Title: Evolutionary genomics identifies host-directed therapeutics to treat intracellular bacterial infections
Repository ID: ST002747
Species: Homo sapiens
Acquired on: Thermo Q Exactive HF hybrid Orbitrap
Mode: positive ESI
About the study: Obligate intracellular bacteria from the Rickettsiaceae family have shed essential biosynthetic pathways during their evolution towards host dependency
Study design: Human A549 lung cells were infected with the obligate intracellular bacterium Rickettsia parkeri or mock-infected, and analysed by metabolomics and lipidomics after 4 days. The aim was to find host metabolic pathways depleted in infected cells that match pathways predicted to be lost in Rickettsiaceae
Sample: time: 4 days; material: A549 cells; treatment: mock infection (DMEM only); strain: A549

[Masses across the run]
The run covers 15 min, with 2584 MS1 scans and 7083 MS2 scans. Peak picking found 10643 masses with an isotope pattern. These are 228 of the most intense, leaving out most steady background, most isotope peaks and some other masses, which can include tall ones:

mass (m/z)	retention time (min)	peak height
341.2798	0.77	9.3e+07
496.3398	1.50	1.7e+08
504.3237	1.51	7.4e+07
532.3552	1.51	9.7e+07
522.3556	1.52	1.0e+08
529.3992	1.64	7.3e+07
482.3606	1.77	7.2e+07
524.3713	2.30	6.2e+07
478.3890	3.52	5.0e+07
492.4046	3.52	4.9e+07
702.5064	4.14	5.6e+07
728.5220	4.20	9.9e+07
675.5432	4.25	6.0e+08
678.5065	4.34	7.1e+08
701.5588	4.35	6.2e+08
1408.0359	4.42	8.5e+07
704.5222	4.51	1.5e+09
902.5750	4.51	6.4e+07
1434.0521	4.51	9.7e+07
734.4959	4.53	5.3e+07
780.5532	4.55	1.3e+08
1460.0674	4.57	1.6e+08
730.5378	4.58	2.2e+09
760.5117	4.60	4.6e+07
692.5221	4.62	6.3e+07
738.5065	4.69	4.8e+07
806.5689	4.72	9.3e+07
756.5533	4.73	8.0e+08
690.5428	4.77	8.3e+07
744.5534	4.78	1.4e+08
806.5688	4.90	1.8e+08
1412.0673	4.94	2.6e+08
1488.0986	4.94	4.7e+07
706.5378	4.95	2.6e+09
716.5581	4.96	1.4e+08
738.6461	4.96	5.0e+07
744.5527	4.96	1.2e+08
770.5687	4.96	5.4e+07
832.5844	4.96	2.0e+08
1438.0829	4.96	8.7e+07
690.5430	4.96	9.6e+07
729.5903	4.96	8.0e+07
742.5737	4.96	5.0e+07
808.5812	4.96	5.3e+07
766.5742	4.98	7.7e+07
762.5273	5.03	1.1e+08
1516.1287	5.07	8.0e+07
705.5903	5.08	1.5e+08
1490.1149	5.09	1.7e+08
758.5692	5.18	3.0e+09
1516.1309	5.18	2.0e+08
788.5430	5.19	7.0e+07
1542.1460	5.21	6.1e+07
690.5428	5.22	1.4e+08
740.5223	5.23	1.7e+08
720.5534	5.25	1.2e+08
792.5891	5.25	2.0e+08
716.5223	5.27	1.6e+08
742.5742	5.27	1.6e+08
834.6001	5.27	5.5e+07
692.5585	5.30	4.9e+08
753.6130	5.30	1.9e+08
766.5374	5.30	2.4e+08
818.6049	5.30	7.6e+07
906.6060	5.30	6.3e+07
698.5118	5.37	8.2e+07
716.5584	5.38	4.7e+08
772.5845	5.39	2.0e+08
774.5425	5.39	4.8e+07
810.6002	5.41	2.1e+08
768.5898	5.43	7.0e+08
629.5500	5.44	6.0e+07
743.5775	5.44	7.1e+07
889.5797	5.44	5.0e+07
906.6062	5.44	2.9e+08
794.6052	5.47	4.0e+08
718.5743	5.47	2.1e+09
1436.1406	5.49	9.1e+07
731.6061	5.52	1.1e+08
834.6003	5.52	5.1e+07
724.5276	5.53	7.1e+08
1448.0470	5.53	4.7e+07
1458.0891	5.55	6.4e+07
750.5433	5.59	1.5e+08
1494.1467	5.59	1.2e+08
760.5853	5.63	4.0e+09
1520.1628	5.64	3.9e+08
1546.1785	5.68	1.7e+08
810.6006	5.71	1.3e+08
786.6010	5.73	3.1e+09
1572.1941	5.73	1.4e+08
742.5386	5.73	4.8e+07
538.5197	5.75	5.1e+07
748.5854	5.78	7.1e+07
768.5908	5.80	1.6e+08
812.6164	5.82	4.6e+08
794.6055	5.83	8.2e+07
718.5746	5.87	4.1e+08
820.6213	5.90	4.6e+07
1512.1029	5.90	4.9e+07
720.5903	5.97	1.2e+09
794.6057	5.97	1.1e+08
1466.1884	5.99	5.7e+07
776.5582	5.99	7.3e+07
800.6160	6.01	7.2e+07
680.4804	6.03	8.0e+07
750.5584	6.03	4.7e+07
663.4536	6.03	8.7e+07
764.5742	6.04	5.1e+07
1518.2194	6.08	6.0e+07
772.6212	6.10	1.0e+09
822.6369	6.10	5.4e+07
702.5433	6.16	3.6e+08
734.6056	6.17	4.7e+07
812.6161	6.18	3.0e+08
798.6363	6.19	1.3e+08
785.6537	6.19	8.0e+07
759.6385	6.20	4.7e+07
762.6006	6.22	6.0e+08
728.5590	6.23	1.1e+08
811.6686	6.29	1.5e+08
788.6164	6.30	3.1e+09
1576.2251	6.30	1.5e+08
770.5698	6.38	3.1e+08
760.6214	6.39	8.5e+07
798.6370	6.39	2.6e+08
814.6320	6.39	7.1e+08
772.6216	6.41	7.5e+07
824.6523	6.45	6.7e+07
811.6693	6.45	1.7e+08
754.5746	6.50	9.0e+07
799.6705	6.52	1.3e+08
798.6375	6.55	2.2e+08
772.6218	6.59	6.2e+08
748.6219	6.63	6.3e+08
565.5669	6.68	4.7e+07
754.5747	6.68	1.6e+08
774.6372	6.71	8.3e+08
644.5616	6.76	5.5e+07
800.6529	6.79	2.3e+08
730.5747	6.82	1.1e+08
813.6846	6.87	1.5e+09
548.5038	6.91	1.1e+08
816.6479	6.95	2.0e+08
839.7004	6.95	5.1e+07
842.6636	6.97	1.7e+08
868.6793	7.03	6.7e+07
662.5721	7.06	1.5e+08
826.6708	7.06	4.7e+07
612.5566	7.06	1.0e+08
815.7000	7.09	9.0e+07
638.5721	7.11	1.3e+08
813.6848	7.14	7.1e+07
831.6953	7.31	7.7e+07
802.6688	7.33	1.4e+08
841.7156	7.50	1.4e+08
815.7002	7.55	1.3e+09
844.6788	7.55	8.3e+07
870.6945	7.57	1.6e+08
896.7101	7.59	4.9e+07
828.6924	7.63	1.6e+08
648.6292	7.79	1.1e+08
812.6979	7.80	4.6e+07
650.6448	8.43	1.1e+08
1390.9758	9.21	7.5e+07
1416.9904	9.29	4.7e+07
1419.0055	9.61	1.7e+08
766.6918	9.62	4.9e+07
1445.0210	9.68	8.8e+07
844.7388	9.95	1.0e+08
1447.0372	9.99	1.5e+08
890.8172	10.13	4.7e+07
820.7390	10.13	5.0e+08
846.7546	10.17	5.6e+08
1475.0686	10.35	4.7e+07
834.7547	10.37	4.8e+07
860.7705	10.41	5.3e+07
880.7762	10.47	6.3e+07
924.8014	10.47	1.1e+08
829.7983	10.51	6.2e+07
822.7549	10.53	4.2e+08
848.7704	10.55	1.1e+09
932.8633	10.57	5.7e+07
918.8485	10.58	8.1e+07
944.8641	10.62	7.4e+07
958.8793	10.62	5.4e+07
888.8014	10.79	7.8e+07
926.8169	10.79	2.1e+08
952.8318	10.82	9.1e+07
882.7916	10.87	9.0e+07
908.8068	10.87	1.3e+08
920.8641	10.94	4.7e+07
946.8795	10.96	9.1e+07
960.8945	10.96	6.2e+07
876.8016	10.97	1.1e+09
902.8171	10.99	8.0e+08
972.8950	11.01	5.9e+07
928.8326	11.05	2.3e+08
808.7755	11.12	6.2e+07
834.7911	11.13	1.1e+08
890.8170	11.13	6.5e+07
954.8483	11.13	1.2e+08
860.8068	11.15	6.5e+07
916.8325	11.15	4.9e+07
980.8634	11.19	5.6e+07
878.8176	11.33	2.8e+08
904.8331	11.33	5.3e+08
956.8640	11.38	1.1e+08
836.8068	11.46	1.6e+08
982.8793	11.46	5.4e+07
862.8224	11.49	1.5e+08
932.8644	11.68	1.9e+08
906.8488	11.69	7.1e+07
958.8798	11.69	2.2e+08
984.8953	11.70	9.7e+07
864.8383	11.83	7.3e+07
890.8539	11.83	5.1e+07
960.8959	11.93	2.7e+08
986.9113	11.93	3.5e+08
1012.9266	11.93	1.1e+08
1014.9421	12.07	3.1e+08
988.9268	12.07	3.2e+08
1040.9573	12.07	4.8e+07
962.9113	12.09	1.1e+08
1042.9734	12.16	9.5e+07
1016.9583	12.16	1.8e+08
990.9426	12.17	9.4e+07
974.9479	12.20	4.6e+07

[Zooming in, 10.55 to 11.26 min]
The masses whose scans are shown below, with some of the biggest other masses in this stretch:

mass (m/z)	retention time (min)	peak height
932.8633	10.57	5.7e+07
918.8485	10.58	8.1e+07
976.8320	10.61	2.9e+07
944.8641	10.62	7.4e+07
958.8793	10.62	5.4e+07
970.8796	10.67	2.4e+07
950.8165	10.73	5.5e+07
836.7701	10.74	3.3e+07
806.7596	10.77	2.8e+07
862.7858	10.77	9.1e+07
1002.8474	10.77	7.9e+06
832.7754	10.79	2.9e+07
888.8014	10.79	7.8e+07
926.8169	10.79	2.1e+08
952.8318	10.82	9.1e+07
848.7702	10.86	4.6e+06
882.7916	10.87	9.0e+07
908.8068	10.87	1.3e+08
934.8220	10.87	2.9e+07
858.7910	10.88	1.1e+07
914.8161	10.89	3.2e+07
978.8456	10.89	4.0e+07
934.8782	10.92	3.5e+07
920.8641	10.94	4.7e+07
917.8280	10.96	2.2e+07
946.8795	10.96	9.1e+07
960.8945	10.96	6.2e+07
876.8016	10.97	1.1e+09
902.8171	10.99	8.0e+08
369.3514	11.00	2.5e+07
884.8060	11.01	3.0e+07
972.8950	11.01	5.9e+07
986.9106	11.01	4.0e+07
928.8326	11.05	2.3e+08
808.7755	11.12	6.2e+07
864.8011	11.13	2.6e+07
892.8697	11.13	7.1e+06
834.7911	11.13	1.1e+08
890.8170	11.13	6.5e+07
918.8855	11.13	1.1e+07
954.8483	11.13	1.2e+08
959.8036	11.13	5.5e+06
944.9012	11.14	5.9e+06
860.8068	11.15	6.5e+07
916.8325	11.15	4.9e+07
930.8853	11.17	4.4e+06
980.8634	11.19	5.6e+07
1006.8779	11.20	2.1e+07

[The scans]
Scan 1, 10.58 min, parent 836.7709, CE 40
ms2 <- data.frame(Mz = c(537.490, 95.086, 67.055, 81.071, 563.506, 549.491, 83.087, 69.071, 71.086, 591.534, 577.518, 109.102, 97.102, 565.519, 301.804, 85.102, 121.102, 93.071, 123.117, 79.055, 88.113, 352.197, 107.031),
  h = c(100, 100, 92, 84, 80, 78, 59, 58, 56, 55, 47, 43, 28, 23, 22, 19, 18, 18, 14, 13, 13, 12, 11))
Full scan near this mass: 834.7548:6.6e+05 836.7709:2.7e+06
Composition C52H102NO6+; not identified further. (p = 1.00). Class: Glycerolipids.
Fragment ions: m/z 67.055 C5H7+ | m/z 69.071 C5H9+ | m/z 71.086 C5H11+ | m/z 79.055 C6H7+ | m/z 81.071 C6H9+ | m/z 83.087 C6H11+ | m/z 85.102 C6H13+ | m/z 93.071 C7H9+ | m/z 95.086 C7H11+ | m/z 97.102 C7H13+ | m/z 109.102 C8H13+ | m/z 121.102 C9H13+ | m/z 123.117 C9H15+ | m/z 537.490 C34H65O4+ | m/z 549.491 C35H65O4+ | m/z 563.506 C36H67O4+

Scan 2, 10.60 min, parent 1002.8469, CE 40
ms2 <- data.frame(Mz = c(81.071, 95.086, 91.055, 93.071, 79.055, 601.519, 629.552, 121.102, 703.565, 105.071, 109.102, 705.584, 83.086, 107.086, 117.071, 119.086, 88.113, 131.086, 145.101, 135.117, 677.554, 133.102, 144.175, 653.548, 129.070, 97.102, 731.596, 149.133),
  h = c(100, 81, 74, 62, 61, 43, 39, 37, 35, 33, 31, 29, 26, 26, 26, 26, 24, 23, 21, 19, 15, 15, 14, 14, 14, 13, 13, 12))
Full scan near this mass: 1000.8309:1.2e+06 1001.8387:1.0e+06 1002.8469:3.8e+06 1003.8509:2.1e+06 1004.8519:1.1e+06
Composition C65H112NO6+; not identified further. (p = 0.99). Class: Glycerolipids.
Fragment ions: m/z 79.055 C6H7+ | m/z 81.071 C6H9+ | m/z 83.086 C6H11+ | m/z 91.055 C7H7+ | m/z 93.071 C7H9+ | m/z 95.086 C7H11+ | m/z 97.102 C7H13+ | m/z 105.071 C8H9+ | m/z 107.086 C8H11+ | m/z 109.102 C8H13+ | m/z 117.071 C9H9+ | m/z 119.086 C9H11+ | m/z 121.102 C9H13+ | m/z 129.070 C10H9+ | m/z 131.086 C10H11+ | m/z 133.102 C10H13+ | m/z 135.117 C10H15+ | m/z 145.101 C11H13+ | m/z 149.133 C11H17+ | m/z 629.552 C41H73O4+ | m/z 677.554 C45H73O4+

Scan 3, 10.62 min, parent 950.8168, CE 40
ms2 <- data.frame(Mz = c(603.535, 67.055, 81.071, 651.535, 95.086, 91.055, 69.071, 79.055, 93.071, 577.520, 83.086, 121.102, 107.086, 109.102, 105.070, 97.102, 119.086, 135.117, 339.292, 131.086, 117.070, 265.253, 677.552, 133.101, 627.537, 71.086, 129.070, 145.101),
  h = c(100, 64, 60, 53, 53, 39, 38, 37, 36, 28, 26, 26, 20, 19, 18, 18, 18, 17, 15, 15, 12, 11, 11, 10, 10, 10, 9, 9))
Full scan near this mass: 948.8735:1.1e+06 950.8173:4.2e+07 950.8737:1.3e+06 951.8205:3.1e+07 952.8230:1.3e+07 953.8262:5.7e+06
[M+NH4]+ of TG 58:7, C61H104O6 (rule-based lipid annotation).
Fragment ions: m/z 67.055 C5H7+ | m/z 69.071 C5H9+ | m/z 71.086 C5H11+ | m/z 79.055 C6H7+ | m/z 81.071 C6H9+ | m/z 83.086 C6H11+ | m/z 91.055 C7H7+ | m/z 93.071 C7H9+ | m/z 95.086 C7H11+ | m/z 97.102 C7H13+ | m/z 105.070 C8H9+ | m/z 107.086 C8H11+ | m/z 109.102 C8H13+ | m/z 117.070 C9H9+ | m/z 119.086 C9H11+ | m/z 121.102 C9H13+ | m/z 129.070 C10H9+ | m/z 131.086 C10H11+ | m/z 133.101 C10H13+ | m/z 135.117 C10H15+ | m/z 145.101 C11H13+ | m/z 339.292 C21H39O3+ | m/z 627.537 C41H71O4+

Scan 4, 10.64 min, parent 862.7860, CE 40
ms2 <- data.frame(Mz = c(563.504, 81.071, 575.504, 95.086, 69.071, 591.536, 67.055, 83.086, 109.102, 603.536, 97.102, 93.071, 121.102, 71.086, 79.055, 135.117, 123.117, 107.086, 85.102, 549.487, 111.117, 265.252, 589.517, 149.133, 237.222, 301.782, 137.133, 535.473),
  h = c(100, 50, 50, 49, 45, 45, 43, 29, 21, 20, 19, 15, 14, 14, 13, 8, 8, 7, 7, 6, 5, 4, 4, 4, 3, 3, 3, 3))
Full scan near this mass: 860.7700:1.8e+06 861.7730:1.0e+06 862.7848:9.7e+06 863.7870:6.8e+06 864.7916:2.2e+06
triacylglycerol; TG 51:2; C54H100O6; [M+NH4]+.
Fragment ions: m/z 67.055 C5H7+ | m/z 69.071 C5H9+ | m/z 71.086 C5H11+ | m/z 79.055 C6H7+ | m/z 81.071 C6H9+ | m/z 83.086 C6H11+ | m/z 85.102 C6H13+ | m/z 93.071 C7H9+ | m/z 95.086 C7H11+ | m/z 97.102 C7H13+ | m/z 107.086 C8H11+ | m/z 109.102 C8H13+ | m/z 111.117 C8H15+ | m/z 121.102 C9H13+ | m/z 123.117 C9H15+ | m/z 135.117 C10H15+

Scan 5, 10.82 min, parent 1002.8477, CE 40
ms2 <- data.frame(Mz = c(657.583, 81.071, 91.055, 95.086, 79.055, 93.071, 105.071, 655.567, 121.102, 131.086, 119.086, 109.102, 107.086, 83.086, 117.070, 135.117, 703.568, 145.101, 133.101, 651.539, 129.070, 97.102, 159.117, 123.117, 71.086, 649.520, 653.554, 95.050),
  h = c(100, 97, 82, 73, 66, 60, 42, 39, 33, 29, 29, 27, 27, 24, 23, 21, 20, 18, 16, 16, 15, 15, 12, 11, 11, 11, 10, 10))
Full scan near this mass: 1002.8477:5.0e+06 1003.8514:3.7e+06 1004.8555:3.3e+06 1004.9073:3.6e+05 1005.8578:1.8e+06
[M+NH4]+ of TG 62:9, C65H108O6 (rule-based lipid annotation).
Fragment ions: m/z 71.086 C5H11+ | m/z 79.055 C6H7+ | m/z 81.071 C6H9+ | m/z 83.086 C6H11+ | m/z 91.055 C7H7+ | m/z 93.071 C7H9+ | m/z 95.050 C6H7O+ | m/z 95.086 C7H11+ | m/z 97.102 C7H13+ | m/z 105.071 C8H9+ | m/z 107.086 C8H11+ | m/z 109.102 C8H13+ | m/z 117.070 C9H9+ | m/z 119.086 C9H11+ | m/z 121.102 C9H13+ | m/z 123.117 C9H15+ | m/z 129.070 C10H9+ | m/z 131.086 C10H11+ | m/z 133.101 C10H13+ | m/z 135.117 C10H15+ | m/z 145.101 C11H13+ | m/z 159.117 C12H15+ | m/z 651.539 C43H71O4+ | m/z 653.554 C43H73O4+

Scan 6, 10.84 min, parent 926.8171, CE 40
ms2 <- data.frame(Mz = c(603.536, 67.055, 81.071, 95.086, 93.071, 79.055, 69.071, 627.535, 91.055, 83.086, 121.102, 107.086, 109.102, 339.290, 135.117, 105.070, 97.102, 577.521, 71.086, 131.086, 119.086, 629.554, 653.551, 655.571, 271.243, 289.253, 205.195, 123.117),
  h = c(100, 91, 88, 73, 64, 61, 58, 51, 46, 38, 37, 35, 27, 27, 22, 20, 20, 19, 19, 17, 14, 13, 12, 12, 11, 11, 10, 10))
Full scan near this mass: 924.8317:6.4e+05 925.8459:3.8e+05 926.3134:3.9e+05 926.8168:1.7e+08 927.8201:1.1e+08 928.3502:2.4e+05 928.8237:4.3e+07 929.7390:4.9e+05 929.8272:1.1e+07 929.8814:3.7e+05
triacylglycerol; TG 56:5; C59H104O6; [M+NH4]+.
Fragment ions: m/z 67.055 C5H7+ | m/z 69.071 C5H9+ | m/z 71.086 C5H11+ | m/z 79.055 C6H7+ | m/z 81.071 C6H9+ | m/z 83.086 C6H11+ | m/z 91.055 C7H7+ | m/z 93.071 C7H9+ | m/z 95.086 C7H11+ | m/z 97.102 C7H13+ | m/z 105.070 C8H9+ | m/z 107.086 C8H11+ | m/z 109.102 C8H13+ | m/z 119.086 C9H11+ | m/z 121.102 C9H13+ | m/z 123.117 C9H15+ | m/z 131.086 C10H11+ | m/z 135.117 C10H15+ | m/z 205.195 C15H25+ | m/z 271.243 C20H31+ | m/z 577.521 C37H69O4+ | m/z 629.554 C41H73O4+ | m/z 655.571 C43H75O4+

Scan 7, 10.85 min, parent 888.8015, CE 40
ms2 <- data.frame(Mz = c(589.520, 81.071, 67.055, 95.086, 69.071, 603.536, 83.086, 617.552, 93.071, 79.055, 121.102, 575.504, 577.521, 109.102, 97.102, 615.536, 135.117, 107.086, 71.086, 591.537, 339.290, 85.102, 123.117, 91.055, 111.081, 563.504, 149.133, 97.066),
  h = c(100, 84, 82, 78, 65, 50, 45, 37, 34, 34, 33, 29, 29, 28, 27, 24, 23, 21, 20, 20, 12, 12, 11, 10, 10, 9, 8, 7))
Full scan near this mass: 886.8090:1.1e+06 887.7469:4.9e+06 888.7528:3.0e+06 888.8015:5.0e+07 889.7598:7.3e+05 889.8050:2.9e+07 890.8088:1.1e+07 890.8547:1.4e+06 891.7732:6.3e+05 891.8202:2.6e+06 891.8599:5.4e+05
Level 3: TG 53:3 | C56H102O6 | [M+NH4]+.
Fragment ions: m/z 67.055 C5H7+ | m/z 69.071 C5H9+ | m/z 71.086 C5H11+ | m/z 79.055 C6H7+ | m/z 81.071 C6H9+ | m/z 83.086 C6H11+ | m/z 85.102 C6H13+ | m/z 91.055 C7H7+ | m/z 93.071 C7H9+ | m/z 95.086 C7H11+ | m/z 97.066 C6H9O+ | m/z 97.102 C7H13+ | m/z 107.086 C8H11+ | m/z 109.102 C8H13+ | m/z 111.081 C7H11O+ | m/z 121.102 C9H13+ | m/z 123.117 C9H15+ | m/z 135.117 C10H15+ | m/z 149.133 C11H17+ | m/z 591.537 C38H71O4+

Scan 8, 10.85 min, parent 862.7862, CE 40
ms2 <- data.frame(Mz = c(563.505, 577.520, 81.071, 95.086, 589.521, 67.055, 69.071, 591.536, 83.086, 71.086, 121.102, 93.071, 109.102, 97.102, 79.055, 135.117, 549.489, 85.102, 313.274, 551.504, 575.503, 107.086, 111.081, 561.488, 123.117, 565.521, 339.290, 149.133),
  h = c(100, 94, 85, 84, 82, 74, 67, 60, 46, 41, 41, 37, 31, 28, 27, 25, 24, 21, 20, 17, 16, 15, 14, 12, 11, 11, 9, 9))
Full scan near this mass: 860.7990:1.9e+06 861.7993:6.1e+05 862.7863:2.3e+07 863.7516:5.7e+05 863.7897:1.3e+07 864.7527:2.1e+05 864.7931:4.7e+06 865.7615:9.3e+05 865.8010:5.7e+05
[M+NH4]+ of TG 51:2, C54H100O6 (rule-based lipid annotation).
Fragment ions: m/z 67.055 C5H7+ | m/z 69.071 C5H9+ | m/z 71.086 C5H11+ | m/z 79.055 C6H7+ | m/z 81.071 C6H9+ | m/z 83.086 C6H11+ | m/z 85.102 C6H13+ | m/z 93.071 C7H9+ | m/z 95.086 C7H11+ | m/z 97.102 C7H13+ | m/z 107.086 C8H11+ | m/z 109.102 C8H13+ | m/z 111.081 C7H11O+ | m/z 121.102 C9H13+ | m/z 123.117 C9H15+ | m/z 135.117 C10H15+ | m/z 149.133 C11H17+ | m/z 565.521 C36H69O4+

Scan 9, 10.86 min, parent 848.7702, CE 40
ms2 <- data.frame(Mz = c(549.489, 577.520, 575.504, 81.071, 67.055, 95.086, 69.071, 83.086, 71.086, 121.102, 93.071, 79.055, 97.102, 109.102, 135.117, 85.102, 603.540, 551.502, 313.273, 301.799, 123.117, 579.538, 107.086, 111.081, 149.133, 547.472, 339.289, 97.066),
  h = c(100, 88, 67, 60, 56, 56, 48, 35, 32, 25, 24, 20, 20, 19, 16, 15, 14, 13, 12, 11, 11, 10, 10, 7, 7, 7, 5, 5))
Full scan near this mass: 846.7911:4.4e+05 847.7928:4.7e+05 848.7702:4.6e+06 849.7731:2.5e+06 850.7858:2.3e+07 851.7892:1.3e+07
triacylglycerol; TG 50:2; C53H98O6; [M+NH4]+.
Fragment ions: m/z 67.055 C5H7+ | m/z 69.071 C5H9+ | m/z 71.086 C5H11+ | m/z 79.055 C6H7+ | m/z 81.071 C6H9+ | m/z 83.086 C6H11+ | m/z 85.102 C6H13+ | m/z 93.071 C7H9+ | m/z 95.086 C7H11+ | m/z 97.066 C6H9O+ | m/z 97.102 C7H13+ | m/z 107.086 C8H11+ | m/z 109.102 C8H13+ | m/z 111.081 C7H11O+ | m/z 121.102 C9H13+ | m/z 123.117 C9H15+ | m/z 135.117 C10H15+ | m/z 149.133 C11H17+ | m/z 579.538 C37H71O4+ | m/z 603.540 C39H71O4+

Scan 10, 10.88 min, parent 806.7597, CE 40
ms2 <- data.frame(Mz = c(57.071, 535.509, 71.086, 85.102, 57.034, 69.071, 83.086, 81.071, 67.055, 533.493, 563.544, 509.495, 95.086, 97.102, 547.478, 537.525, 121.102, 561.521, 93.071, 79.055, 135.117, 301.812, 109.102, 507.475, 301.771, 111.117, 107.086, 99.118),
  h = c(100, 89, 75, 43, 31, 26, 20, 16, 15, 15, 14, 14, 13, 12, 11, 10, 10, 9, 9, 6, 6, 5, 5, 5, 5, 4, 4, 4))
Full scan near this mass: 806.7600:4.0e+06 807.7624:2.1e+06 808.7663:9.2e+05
Ion C51H100NO5+, likely [M+NH4]+ of C51H96O5; structure open. (p = 0.91). Class: Glycerolipids.
Fragment ions: m/z 57.034 C3H5O+ | m/z 57.071 C4H9+ | m/z 67.055 C5H7+ | m/z 69.071 C5H9+ | m/z 71.086 C5H11+ | m/z 79.055 C6H7+ | m/z 81.071 C6H9+ | m/z 83.086 C6H11+ | m/z 85.102 C6H13+ | m/z 93.071 C7H9+ | m/z 95.086 C7H11+ | m/z 97.102 C7H13+ | m/z 109.102 C8H13+ | m/z 111.117 C8H15+ | m/z 121.102 C9H13+ | m/z 135.117 C10H15+ | m/z 509.495 C33H65O3+ | m/z 563.544 C37H71O3+

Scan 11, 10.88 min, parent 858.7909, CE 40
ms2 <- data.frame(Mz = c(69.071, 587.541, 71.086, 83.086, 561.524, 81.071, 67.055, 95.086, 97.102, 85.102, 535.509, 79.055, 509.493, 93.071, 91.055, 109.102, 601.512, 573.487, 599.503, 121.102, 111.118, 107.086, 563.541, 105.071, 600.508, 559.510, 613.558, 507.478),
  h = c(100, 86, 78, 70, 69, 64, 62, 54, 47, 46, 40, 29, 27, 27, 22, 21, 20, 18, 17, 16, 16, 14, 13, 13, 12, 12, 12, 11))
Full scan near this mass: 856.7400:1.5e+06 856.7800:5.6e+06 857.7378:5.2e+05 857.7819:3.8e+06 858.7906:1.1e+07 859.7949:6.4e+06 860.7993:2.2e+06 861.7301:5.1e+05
Composition C55H104NO5+; not identified further. (p = 0.92).
Fragment ions: m/z 67.055 C5H7+ | m/z 69.071 C5H9+ | m/z 71.086 C5H11+ | m/z 79.055 C6H7+ | m/z 81.071 C6H9+ | m/z 83.086 C6H11+ | m/z 85.102 C6H13+ | m/z 91.055 C7H7+ | m/z 93.071 C7H9+ | m/z 95.086 C7H11+ | m/z 97.102 C7H13+ | m/z 105.071 C8H9+ | m/z 107.086 C8H11+ | m/z 109.102 C8H13+ | m/z 111.118 C8H15+ | m/z 121.102 C9H13+ | m/z 601.512 C38H67NO4+• | m/z 613.558 C41H73O3+

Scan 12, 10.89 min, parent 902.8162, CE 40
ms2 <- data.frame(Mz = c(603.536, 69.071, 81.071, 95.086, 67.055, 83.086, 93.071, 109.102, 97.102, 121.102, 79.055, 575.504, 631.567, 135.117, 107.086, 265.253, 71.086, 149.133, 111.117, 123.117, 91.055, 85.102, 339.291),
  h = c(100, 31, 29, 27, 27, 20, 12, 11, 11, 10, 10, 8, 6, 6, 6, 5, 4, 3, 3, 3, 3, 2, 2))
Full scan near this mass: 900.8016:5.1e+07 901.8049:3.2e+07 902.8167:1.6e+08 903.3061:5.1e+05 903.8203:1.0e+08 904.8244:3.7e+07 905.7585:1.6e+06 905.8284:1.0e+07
triacylglycerol; TG 54:3; C57H104O6; [M+NH4]+.
Fragment ions: m/z 67.055 C5H7+ | m/z 69.071 C5H9+ | m/z 79.055 C6H7+ | m/z 81.071 C6H9+ | m/z 83.086 C6H11+ | m/z 93.071 C7H9+ | m/z 95.086 C7H11+ | m/z 97.102 C7H13+ | m/z 107.086 C8H11+ | m/z 109.102 C8H13+ | m/z 121.102 C9H13+ | m/z 135.117 C10H15+

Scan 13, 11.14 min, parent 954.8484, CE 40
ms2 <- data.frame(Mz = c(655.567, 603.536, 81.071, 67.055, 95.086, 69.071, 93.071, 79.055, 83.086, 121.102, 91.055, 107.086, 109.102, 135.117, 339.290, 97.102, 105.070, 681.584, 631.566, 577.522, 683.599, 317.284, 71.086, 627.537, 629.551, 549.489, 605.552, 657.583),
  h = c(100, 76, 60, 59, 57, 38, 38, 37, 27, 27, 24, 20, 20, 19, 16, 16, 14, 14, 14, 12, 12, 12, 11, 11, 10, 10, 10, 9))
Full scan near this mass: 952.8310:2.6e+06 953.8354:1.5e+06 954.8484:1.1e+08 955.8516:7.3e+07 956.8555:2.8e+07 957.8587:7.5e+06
Level 3: TG 58:5 | C61H108O6 | [M+NH4]+.
Fragment ions: m/z 67.055 C5H7+ | m/z 69.071 C5H9+ | m/z 71.086 C5H11+ | m/z 79.055 C6H7+ | m/z 81.071 C6H9+ | m/z 83.086 C6H11+ | m/z 91.055 C7H7+ | m/z 93.071 C7H9+ | m/z 95.086 C7H11+ | m/z 97.102 C7H13+ | m/z 105.070 C8H9+ | m/z 107.086 C8H11+ | m/z 109.102 C8H13+ | m/z 121.102 C9H13+ | m/z 135.117 C10H15+ | m/z 577.522 C37H69O4+ | m/z 627.537 C41H71O4+

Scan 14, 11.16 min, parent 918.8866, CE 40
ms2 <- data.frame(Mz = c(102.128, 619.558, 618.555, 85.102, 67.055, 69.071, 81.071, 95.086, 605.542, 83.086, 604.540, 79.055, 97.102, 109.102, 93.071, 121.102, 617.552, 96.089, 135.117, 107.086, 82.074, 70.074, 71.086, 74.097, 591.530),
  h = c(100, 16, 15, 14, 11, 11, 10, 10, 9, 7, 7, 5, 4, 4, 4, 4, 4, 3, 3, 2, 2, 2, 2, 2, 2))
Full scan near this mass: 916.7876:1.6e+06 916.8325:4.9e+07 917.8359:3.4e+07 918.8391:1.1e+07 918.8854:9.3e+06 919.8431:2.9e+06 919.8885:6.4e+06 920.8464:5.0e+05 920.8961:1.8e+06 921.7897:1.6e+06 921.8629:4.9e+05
Small ions: 102.128 C6H16N+, 95.086 C7H11+, 85.102 C6H13+, 83.086 C6H11+, 81.071 C6H9+, 69.071 C5H9+, 67.055 C5H7+. No confident formula. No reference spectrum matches. The spectrum may be mixed.

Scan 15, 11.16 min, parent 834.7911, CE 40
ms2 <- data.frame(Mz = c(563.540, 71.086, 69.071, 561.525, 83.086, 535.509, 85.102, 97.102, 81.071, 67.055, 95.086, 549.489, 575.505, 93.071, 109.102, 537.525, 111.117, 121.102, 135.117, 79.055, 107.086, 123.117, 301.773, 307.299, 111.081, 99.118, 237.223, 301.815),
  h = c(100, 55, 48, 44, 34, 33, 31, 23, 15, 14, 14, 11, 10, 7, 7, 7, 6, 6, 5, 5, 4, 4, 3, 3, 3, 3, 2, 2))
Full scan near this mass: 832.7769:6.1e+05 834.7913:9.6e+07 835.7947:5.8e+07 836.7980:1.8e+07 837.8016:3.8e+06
Composition C53H104NO5+; not identified further. (p = 0.99). Class: Glycerolipids.
Fragment ions: m/z 67.055 C5H7+ | m/z 69.071 C5H9+ | m/z 71.086 C5H11+ | m/z 79.055 C6H7+ | m/z 81.071 C6H9+ | m/z 83.086 C6H11+ | m/z 85.102 C6H13+ | m/z 93.071 C7H9+ | m/z 95.086 C7H11+ | m/z 97.102 C7H13+ | m/z 109.102 C8H13+ | m/z 111.117 C8H15+ | m/z 121.102 C9H13+ | m/z 135.117 C10H15+

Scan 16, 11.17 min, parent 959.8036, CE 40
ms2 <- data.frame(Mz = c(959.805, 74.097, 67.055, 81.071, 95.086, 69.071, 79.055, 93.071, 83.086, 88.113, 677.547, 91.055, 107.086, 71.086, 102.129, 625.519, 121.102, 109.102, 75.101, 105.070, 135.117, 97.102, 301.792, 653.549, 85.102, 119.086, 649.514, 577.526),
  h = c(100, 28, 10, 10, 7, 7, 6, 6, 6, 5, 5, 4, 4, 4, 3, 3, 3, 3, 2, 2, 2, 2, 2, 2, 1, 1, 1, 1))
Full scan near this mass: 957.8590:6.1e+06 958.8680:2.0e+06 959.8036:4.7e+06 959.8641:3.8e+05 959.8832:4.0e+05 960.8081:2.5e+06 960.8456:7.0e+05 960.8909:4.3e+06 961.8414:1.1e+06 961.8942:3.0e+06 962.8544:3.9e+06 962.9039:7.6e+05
Elutes with scan 13, and the two masses fit one molecule, C61H108O6, as [M+NH4]+ there and [M+Na]+ here. So this ion is probably C61H108NaO6+.
Fragment ions: m/z 67.055 C5H7+ | m/z 69.071 C5H9+ | m/z 71.086 C5H11+ | m/z 79.055 C6H7+ | m/z 81.071 C6H9+ | m/z 83.086 C6H11+ | m/z 85.102 C6H13+ | m/z 91.055 C7H7+ | m/z 93.071 C7H9+ | m/z 95.086 C7H11+ | m/z 97.102 C7H13+ | m/z 105.070 C8H9+ | m/z 107.086 C8H11+ | m/z 109.102 C8H13+ | m/z 119.086 C9H11+ | m/z 121.102 C9H13+ | m/z 135.117 C10H15+ | m/z 625.519 C39H70NaO4+ | m/z 959.805 C61H108NaO6+ precursor

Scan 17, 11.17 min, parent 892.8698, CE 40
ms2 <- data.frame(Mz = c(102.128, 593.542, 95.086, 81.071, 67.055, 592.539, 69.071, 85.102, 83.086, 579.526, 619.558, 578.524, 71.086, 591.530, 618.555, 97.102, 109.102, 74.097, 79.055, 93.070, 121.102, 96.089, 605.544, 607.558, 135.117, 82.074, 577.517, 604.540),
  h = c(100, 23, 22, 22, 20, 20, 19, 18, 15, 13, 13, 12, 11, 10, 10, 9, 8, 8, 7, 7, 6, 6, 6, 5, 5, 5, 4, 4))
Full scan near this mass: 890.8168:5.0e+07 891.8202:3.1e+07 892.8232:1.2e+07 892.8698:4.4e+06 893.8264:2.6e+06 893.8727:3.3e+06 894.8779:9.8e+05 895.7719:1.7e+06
Best ion formula, uncertain: C57H114NO5+. This spectrum alone may not be enough to confirm it. (p = 0.69) The spectrum may be mixed.
Fragment ions: m/z 67.055 C5H7+ | m/z 69.071 C5H9+ | m/z 71.086 C5H11+ | m/z 79.055 C6H7+ | m/z 81.071 C6H9+ | m/z 83.086 C6H11+ | m/z 85.102 C6H13+ | m/z 93.070 C7H9+ | m/z 95.086 C7H11+ | m/z 97.102 C7H13+ | m/z 109.102 C8H13+ | m/z 121.102 C9H13+ | m/z 135.117 C10H15+

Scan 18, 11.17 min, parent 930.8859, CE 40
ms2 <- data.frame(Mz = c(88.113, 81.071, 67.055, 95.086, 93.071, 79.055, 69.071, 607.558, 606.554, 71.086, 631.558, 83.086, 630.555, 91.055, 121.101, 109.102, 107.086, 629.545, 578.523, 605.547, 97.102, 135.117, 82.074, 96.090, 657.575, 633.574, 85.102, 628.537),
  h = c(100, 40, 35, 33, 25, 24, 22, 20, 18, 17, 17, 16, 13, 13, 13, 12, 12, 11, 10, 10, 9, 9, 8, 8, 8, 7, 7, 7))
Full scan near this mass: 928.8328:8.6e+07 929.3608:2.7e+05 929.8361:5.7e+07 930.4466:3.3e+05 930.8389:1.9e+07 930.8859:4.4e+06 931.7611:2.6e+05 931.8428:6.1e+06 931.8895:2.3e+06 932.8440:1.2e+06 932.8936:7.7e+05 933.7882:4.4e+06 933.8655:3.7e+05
Small ions: 135.117 C10H15+, 121.101 C9H13+, 109.102 C8H13+, 107.086 C8H11+, 97.102 C7H13+, 95.086 C7H11+, 93.071 C7H9+, 91.055 C7H7+, 88.113 C5H14N+, 85.102 C6H13+, 83.086 C6H11+, 81.071 C6H9+, 79.055 C6H7+, 71.086 C5H11+, 69.071 C5H9+, 67.055 C5H7+. No confident formula. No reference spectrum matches. The spectrum may be mixed.

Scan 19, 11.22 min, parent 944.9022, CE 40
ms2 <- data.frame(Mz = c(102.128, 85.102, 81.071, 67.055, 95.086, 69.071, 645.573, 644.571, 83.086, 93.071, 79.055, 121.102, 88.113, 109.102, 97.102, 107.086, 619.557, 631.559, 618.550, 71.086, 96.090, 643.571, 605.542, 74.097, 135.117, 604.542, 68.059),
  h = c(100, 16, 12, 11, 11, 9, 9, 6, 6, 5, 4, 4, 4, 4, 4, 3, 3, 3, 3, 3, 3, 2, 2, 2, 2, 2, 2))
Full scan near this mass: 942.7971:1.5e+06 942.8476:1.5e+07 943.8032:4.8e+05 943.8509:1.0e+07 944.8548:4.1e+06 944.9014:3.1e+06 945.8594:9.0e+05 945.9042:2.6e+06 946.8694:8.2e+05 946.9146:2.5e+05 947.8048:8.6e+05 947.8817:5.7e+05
Small ions: 102.128 C6H16N+, 95.086 C7H11+, 93.071 C7H9+, 85.102 C6H13+, 83.086 C6H11+, 81.071 C6H9+, 69.071 C5H9+, 67.055 C5H7+. No confident formula. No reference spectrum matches. The spectrum may be mixed.

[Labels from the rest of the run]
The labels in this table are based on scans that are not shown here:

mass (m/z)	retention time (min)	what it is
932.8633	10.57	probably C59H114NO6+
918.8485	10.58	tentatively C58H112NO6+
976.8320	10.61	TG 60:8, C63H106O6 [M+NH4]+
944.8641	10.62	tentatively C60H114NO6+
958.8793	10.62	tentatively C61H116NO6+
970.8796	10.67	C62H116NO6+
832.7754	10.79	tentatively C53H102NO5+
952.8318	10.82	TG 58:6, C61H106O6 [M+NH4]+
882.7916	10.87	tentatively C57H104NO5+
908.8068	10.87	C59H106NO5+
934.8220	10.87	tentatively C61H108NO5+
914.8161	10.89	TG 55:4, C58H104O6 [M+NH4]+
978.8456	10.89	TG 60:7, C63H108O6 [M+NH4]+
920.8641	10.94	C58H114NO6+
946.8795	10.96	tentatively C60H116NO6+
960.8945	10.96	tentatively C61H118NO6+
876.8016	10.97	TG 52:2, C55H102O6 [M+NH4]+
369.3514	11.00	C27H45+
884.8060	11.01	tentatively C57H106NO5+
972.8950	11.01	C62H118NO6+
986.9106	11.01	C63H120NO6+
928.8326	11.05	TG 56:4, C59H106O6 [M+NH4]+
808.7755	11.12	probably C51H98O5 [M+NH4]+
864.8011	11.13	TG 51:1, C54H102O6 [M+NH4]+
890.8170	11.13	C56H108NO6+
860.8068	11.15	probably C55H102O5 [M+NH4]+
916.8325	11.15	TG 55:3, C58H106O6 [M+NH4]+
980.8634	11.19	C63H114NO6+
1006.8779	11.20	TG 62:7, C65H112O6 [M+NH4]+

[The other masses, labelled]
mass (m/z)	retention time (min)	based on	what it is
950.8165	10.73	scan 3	TG 58:7, C61H104O6 [M+NH4]+
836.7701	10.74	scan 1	C52H102NO6+
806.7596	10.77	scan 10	probably C51H96O5 [M+NH4]+
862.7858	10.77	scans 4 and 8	TG 51:2, C54H100O6 [M+NH4]+
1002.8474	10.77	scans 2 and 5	TG 62:9, C65H108O6 [M+NH4]+
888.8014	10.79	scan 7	TG 53:3, C56H102O6 [M+NH4]+
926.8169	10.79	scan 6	TG 56:5, C59H104O6 [M+NH4]+
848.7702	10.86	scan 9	TG 50:2, C53H98O6 [M+NH4]+
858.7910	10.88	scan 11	C55H104NO5+
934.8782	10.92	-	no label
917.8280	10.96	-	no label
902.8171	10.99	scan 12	TG 54:3, C57H104O6 [M+NH4]+
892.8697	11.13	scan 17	tentatively C57H114NO5+ (the spectrum may be mixed)
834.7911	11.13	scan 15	C53H104NO5+
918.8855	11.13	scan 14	no label
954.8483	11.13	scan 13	TG 58:5, C61H108O6 [M+NH4]+
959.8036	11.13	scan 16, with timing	probably [M+Na]+ of the molecule that gives 954.8483 (TG 58:5)
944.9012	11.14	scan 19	no label
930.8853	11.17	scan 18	no label

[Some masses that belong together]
- At 11.13 min, 2 masses probably come from one molecule, TG 58:5 (C61H108O6): 954.8483 [M+NH4]+ and 959.8036 [M+Na]+.